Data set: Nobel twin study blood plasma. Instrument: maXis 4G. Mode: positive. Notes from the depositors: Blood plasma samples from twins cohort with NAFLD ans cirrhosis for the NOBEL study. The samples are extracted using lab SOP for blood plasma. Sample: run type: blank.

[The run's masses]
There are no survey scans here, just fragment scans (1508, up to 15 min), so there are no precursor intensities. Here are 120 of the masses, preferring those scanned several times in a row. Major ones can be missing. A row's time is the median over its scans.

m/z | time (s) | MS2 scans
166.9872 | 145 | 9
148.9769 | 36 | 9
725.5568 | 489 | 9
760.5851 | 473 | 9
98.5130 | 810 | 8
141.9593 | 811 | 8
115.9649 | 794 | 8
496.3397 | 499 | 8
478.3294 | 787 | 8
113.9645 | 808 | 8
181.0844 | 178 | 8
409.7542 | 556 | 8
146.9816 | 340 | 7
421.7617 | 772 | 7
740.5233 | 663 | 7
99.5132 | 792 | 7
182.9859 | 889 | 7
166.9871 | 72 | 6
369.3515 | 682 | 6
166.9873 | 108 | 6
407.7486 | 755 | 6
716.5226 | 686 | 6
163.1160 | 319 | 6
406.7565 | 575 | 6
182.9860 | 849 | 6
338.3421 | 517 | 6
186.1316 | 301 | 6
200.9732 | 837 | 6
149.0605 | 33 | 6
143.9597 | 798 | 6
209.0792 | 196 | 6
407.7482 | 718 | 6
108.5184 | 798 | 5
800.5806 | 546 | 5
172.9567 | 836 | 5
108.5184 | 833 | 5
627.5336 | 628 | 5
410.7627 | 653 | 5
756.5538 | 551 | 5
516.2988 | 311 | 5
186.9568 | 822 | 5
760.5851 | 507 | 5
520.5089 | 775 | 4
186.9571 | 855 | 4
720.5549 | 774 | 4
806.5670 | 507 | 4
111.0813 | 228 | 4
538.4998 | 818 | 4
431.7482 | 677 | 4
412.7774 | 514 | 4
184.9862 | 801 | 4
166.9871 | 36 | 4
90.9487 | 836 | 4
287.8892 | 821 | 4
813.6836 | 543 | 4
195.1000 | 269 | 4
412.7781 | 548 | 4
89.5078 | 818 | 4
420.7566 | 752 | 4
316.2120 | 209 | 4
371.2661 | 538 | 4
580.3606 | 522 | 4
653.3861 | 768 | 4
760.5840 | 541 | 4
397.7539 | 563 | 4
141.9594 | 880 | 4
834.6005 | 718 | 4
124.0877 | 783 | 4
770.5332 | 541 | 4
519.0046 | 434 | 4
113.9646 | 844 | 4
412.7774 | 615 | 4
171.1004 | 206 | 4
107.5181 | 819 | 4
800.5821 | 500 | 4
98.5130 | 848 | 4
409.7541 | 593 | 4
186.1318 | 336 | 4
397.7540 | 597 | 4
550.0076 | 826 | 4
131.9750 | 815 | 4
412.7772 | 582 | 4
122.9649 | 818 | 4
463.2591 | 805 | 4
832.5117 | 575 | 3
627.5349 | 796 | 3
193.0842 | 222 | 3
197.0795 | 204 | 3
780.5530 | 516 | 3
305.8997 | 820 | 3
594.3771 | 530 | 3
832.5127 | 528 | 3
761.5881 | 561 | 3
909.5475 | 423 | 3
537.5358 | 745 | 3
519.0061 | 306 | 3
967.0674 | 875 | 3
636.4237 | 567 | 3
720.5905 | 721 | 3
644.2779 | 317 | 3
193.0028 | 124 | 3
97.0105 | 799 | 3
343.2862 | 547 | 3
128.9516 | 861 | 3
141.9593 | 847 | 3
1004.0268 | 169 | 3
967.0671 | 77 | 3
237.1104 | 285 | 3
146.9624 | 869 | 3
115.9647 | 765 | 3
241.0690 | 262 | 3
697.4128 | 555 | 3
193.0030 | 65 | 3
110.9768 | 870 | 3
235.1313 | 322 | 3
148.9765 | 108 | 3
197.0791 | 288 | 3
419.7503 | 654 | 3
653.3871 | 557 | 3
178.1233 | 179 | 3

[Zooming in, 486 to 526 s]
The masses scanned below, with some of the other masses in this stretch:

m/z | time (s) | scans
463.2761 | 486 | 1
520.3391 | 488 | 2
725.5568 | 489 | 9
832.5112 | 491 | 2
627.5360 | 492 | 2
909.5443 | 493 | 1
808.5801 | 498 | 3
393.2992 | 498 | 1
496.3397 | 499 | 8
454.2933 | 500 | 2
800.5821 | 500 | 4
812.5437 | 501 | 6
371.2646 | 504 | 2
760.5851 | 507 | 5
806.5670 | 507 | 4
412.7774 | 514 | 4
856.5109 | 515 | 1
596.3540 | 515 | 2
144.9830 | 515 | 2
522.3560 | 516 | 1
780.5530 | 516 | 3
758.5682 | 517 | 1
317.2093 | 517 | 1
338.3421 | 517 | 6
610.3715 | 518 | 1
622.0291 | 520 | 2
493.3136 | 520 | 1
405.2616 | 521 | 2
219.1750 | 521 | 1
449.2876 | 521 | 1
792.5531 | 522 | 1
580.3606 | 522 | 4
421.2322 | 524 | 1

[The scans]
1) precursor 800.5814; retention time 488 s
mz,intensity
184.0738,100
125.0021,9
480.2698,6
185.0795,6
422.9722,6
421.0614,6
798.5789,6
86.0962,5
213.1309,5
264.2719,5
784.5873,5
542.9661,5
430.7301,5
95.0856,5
Probably PC 36:3;O, C44H82NO9P, as [M+H]+.
Annotated peaks: 86.0962: C5H12N+; 95.0856: C7H11+; 184.0738: C5H15NO4P+; 480.2698: C22H43NO8P+

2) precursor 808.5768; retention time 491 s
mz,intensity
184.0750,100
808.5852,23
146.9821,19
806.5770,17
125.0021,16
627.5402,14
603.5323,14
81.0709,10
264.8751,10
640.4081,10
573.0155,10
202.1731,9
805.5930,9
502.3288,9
Probably PC 38:6, C46H80NO8P, as [M+H]+. The selected precursor is its M+2 isotope peak.

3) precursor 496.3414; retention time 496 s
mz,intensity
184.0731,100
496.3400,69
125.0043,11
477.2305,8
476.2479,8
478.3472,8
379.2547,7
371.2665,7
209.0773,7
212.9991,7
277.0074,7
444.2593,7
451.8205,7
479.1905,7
Ion formula probably C24H51NO7P+. Likely class: Glycerophospholipids.
Annotated peaks: 184.0731: C5H15NO4P+; 496.3400: C24H51NO7P+ precursor

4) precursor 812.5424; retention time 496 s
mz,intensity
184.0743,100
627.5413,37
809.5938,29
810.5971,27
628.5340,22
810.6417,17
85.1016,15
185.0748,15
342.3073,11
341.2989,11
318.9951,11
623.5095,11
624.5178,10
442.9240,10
Ion formula probably C44H79NO10P+.

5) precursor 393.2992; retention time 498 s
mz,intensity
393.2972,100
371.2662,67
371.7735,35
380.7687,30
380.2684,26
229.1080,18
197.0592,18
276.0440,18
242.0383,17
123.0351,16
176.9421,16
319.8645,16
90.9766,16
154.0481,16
Ion formula probably C22H42NaO4+. Another ion of the same compound would help confirm this. Some main peaks are unassigned, so the spectrum may be mixed.

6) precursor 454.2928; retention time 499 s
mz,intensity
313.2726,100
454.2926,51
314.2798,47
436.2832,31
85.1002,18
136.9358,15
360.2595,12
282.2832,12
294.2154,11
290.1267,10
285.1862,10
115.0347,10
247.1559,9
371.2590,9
Ion formula C21H45NO7P+; adduct and structure open. Likely class: Glycerophospholipids.
Annotated peaks: 85.1002: C6H13+; 313.2726: C19H37O3+; 436.2832: C21H43NO6P+; 454.2926: C21H45NO7P+ precursor

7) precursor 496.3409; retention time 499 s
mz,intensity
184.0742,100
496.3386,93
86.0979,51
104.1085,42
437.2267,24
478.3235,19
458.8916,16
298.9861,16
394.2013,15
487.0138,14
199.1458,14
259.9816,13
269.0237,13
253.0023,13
Ion formula C24H51NO7P+; adduct and structure open.

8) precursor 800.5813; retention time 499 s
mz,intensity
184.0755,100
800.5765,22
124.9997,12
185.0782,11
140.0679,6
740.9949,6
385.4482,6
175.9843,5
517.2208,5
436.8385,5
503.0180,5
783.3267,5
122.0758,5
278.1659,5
Probably PC 36:3;O, C44H82NO9P, as [M+H]+.
Annotated peaks: 124.9997: C2H6O4P+; 184.0755: C12H10NO+; 800.5765: C44H83NO9P+ precursor

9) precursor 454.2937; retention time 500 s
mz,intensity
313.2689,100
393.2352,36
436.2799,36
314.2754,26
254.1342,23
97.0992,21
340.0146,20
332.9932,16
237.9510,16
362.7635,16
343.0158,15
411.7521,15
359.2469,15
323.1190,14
Ion formula probably C21H45NO7P+. Some main peaks are unassigned, so the spectrum may be mixed.

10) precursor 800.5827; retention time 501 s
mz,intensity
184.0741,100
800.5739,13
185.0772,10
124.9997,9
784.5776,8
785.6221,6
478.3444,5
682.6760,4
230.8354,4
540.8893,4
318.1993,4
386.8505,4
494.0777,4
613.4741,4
Probably PC 36:3;O, C44H82NO9P, as [M+H]+.
Annotated peaks: 124.9997: C2H6O4P+; 184.0741: C5H15NO4P+; 478.3444: C28H49NO3P+; 800.5739: C44H83NO9P+ precursor

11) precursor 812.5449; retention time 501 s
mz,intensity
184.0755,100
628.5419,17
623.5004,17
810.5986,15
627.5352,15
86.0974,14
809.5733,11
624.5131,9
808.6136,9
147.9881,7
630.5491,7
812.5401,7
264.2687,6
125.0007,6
Probably PC 36:5;O2, C44H78NO10P, as [M+H]+.
Annotated peaks: 125.0007: C2H6O4P+; 147.9881: C3H2NO6+; 184.0755: C12H10NO+; 264.2687: C18H34N+; 624.5131: C37H71NO4P+; 627.5352: C41H71O4+; 628.5419: C37H75NO4P+; 812.5401: C44H79NO10P+ precursor

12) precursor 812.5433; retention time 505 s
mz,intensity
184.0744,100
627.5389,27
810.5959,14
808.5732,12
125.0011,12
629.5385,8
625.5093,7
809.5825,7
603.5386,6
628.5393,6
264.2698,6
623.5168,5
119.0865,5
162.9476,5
Ion formula C44H79NO10P+; adduct and structure open.

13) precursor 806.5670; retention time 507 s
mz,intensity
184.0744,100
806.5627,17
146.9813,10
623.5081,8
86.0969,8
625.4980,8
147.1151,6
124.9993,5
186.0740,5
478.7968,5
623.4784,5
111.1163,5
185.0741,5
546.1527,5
Ion formula C46H81NO8P+; adduct and structure open.

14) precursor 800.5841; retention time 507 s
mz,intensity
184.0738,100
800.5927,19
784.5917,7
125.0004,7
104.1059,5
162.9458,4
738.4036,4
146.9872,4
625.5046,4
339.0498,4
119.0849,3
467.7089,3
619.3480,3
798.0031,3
A weak lead: PC 36:3;O, C44H82NO9P, [M+H]+. A better scan would help confirm this.
Annotated peaks: 125.0004: C2H6O4P+; 184.0738: C5H15NO4P+

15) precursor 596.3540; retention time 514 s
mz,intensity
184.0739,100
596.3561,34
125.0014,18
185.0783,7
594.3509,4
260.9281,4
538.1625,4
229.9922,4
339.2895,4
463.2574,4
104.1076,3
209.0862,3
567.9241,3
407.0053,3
A weak lead: PC 20:1;O2, C28H54NO10P, [M+H]+.
Annotated peaks: 184.0739: C5H15NO4P+

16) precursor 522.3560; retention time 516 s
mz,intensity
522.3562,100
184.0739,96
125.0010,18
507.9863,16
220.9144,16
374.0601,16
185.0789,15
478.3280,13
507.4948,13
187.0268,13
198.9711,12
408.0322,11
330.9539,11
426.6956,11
Ion formula probably C26H53NO7P+.

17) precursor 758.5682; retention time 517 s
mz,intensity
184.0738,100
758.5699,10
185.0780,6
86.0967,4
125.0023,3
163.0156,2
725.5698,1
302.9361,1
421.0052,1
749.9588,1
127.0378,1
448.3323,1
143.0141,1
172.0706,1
Fragments are those of a phosphatidylcholine. Mass fits PC 34:2, C42H80NO8P, as [M+H]+. Sum composition; the individual chains are not resolved.
Annotated peaks: 184.0738: C5H15NO4P+; 758.5699: C42H81NO8P+ precursor

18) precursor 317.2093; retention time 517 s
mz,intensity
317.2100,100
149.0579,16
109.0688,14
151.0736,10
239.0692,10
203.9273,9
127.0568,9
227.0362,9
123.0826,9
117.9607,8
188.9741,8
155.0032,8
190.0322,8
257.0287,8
Ion formula C18H30NaO3+; adduct and structure open. Another ion of the same compound would help confirm this.

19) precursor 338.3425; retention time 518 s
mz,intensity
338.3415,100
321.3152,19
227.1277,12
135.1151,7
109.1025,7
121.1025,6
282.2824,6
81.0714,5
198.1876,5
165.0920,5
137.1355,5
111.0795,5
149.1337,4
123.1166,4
A weak lead: FA 22:1 amide, C22H43NO, [M+H]+.

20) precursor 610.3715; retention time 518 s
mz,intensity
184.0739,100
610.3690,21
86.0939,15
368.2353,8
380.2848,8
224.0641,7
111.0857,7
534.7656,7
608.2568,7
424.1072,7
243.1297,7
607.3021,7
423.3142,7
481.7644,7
Ion formula C29H57NO10P+; adduct and structure open. Likely class: Glycerophospholipids.
Annotated peaks: 184.0739: C5H15NO4P+; 610.3690: C29H57NO10P+ precursor

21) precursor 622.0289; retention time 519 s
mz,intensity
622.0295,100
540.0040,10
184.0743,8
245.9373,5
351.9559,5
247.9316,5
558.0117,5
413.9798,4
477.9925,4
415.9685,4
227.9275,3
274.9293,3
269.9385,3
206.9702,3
Losses from the precursor: CH2O2 + H2O to 558.0117.

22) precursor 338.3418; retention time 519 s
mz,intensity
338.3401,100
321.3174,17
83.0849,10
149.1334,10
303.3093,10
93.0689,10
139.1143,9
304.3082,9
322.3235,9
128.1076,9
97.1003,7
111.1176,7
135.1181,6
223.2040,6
Ion formula C22H44NO+; adduct and structure open.

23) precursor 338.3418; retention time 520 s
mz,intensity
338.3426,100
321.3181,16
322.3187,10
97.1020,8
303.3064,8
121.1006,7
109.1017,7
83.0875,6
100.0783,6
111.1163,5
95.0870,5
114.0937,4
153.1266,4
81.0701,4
Ion formula C22H44NO+; adduct and structure open.

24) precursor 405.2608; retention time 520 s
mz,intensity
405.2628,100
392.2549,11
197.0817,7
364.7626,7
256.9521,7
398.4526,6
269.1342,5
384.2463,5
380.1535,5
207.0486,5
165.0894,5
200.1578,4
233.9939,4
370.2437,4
Ion formula probably C22H38NaO5+. Another ion of the same compound would help confirm this.

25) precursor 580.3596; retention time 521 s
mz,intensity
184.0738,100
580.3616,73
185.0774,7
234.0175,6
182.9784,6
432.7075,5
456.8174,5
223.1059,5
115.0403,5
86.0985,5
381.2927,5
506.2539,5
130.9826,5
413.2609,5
Ion formula probably C28H55NO9P+. A better scan would help confirm this.
Annotated peaks: 184.0738: C5H15NO4P+; 580.3616: C28H55NO9P+ precursor

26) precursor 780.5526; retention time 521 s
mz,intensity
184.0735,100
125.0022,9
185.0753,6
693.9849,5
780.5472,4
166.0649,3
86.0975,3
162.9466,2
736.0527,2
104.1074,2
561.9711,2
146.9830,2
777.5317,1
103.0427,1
Elutes with scan 17, and the two masses fit one molecule, C42H80NO8P, as [M+H]+ there and [M+Na]+ here. That would make the ion C42H80NNaO8P+.

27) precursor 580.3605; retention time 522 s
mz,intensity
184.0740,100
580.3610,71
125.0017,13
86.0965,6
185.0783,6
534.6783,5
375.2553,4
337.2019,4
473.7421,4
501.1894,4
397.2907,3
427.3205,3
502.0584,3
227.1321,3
Probably PC 20:1;O, C28H54NO9P, as [M+H]+.
Annotated peaks: 86.0965: C5H12N+; 184.0740: C5H15NO4P+; 580.3610: C28H55NO9P+ precursor

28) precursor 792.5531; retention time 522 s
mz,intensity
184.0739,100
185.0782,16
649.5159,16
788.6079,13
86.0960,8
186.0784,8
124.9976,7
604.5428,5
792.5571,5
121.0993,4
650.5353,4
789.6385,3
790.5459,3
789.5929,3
Ion formula probably C45H79NO8P+.
Annotated peaks: 86.0960: C5H12N+; 184.0739: C5H15NO4P+; 792.5571: C45H79NO8P+ precursor

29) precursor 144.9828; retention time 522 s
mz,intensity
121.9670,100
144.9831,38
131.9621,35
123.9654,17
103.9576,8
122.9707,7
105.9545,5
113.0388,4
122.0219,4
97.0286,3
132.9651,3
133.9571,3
Reads as inorganic or metal-containing ion. A better scan would help confirm this.

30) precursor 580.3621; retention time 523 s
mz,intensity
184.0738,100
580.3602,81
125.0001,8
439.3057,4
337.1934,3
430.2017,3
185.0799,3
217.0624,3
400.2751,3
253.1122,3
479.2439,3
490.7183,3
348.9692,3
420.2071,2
Ion formula probably C28H55NO9P+. Likely class: Glycerophospholipids.
Annotated peaks: 125.0001: C2H6O4P+; 184.0738: C5H15NO4P+; 439.3057: C25H43O6+; 580.3602: C28H55NO9P+ precursor

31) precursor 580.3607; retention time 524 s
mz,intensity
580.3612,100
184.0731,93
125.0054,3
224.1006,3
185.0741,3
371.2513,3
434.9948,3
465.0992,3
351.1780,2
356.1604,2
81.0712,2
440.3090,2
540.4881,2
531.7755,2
Ion formula probably C28H55NO9P+. Likely class: Glycerophospholipids.
Annotated peaks: 184.0731: C5H15NO4P+; 580.3612: C28H55NO9P+ precursor

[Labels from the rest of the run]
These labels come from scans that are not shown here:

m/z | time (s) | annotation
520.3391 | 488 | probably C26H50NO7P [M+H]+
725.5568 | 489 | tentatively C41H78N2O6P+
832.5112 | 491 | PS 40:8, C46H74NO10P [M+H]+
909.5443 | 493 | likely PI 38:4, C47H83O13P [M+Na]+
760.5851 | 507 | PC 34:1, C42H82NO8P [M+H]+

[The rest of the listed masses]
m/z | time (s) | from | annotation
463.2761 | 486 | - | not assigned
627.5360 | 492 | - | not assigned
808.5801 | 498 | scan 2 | perhaps an isotope peak of C46H81NO8P+
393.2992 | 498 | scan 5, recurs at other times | tentatively C22H42NaO4+ (the spectrum may be mixed) (perhaps background, or a peak's tail)
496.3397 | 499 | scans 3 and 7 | tentatively C24H51NO7P+
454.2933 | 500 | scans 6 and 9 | C21H45NO7P+
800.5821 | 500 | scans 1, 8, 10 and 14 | likely PC 36:3;O, C44H82NO9P [M+H]+
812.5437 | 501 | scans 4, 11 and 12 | likely PC 36:5;O2, C44H78NO10P [M+H]+
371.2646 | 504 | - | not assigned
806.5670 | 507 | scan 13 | probably C46H81NO8P+
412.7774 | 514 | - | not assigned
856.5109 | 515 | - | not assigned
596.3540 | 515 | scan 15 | tentatively PC 20:1;O2, C28H54NO10P [M+H]+
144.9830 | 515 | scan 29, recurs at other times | probably an inorganic or metal-containing ion (perhaps background, or a peak's tail)
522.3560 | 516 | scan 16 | tentatively C26H53NO7P+
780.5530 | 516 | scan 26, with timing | probably [M+Na]+ of the molecule that gives 758.5682 (PC 34:2)
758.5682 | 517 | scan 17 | PC 34:2, C42H80NO8P [M+H]+
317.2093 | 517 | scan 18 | probably C18H30NaO3+
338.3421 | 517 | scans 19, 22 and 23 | tentatively FA 22:1 amide, C22H43NO [M+H]+, usually a lab contaminant
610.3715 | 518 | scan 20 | C29H57NO10P+
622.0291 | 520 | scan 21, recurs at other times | not assigned (perhaps background, or a peak's tail)
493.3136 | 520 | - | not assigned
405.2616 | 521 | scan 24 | tentatively C22H38NaO5+
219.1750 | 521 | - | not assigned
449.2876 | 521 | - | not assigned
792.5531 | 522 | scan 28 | tentatively C45H79NO8P+
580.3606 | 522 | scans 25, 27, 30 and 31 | likely PC 20:1;O, C28H54NO9P [M+H]+
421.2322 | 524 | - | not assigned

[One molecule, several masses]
- At 517 s, 2 masses probably come from one molecule, PC 34:2 (C42H80NO8P): 758.5682 [M+H]+ and 780.5530 [M+Na]+.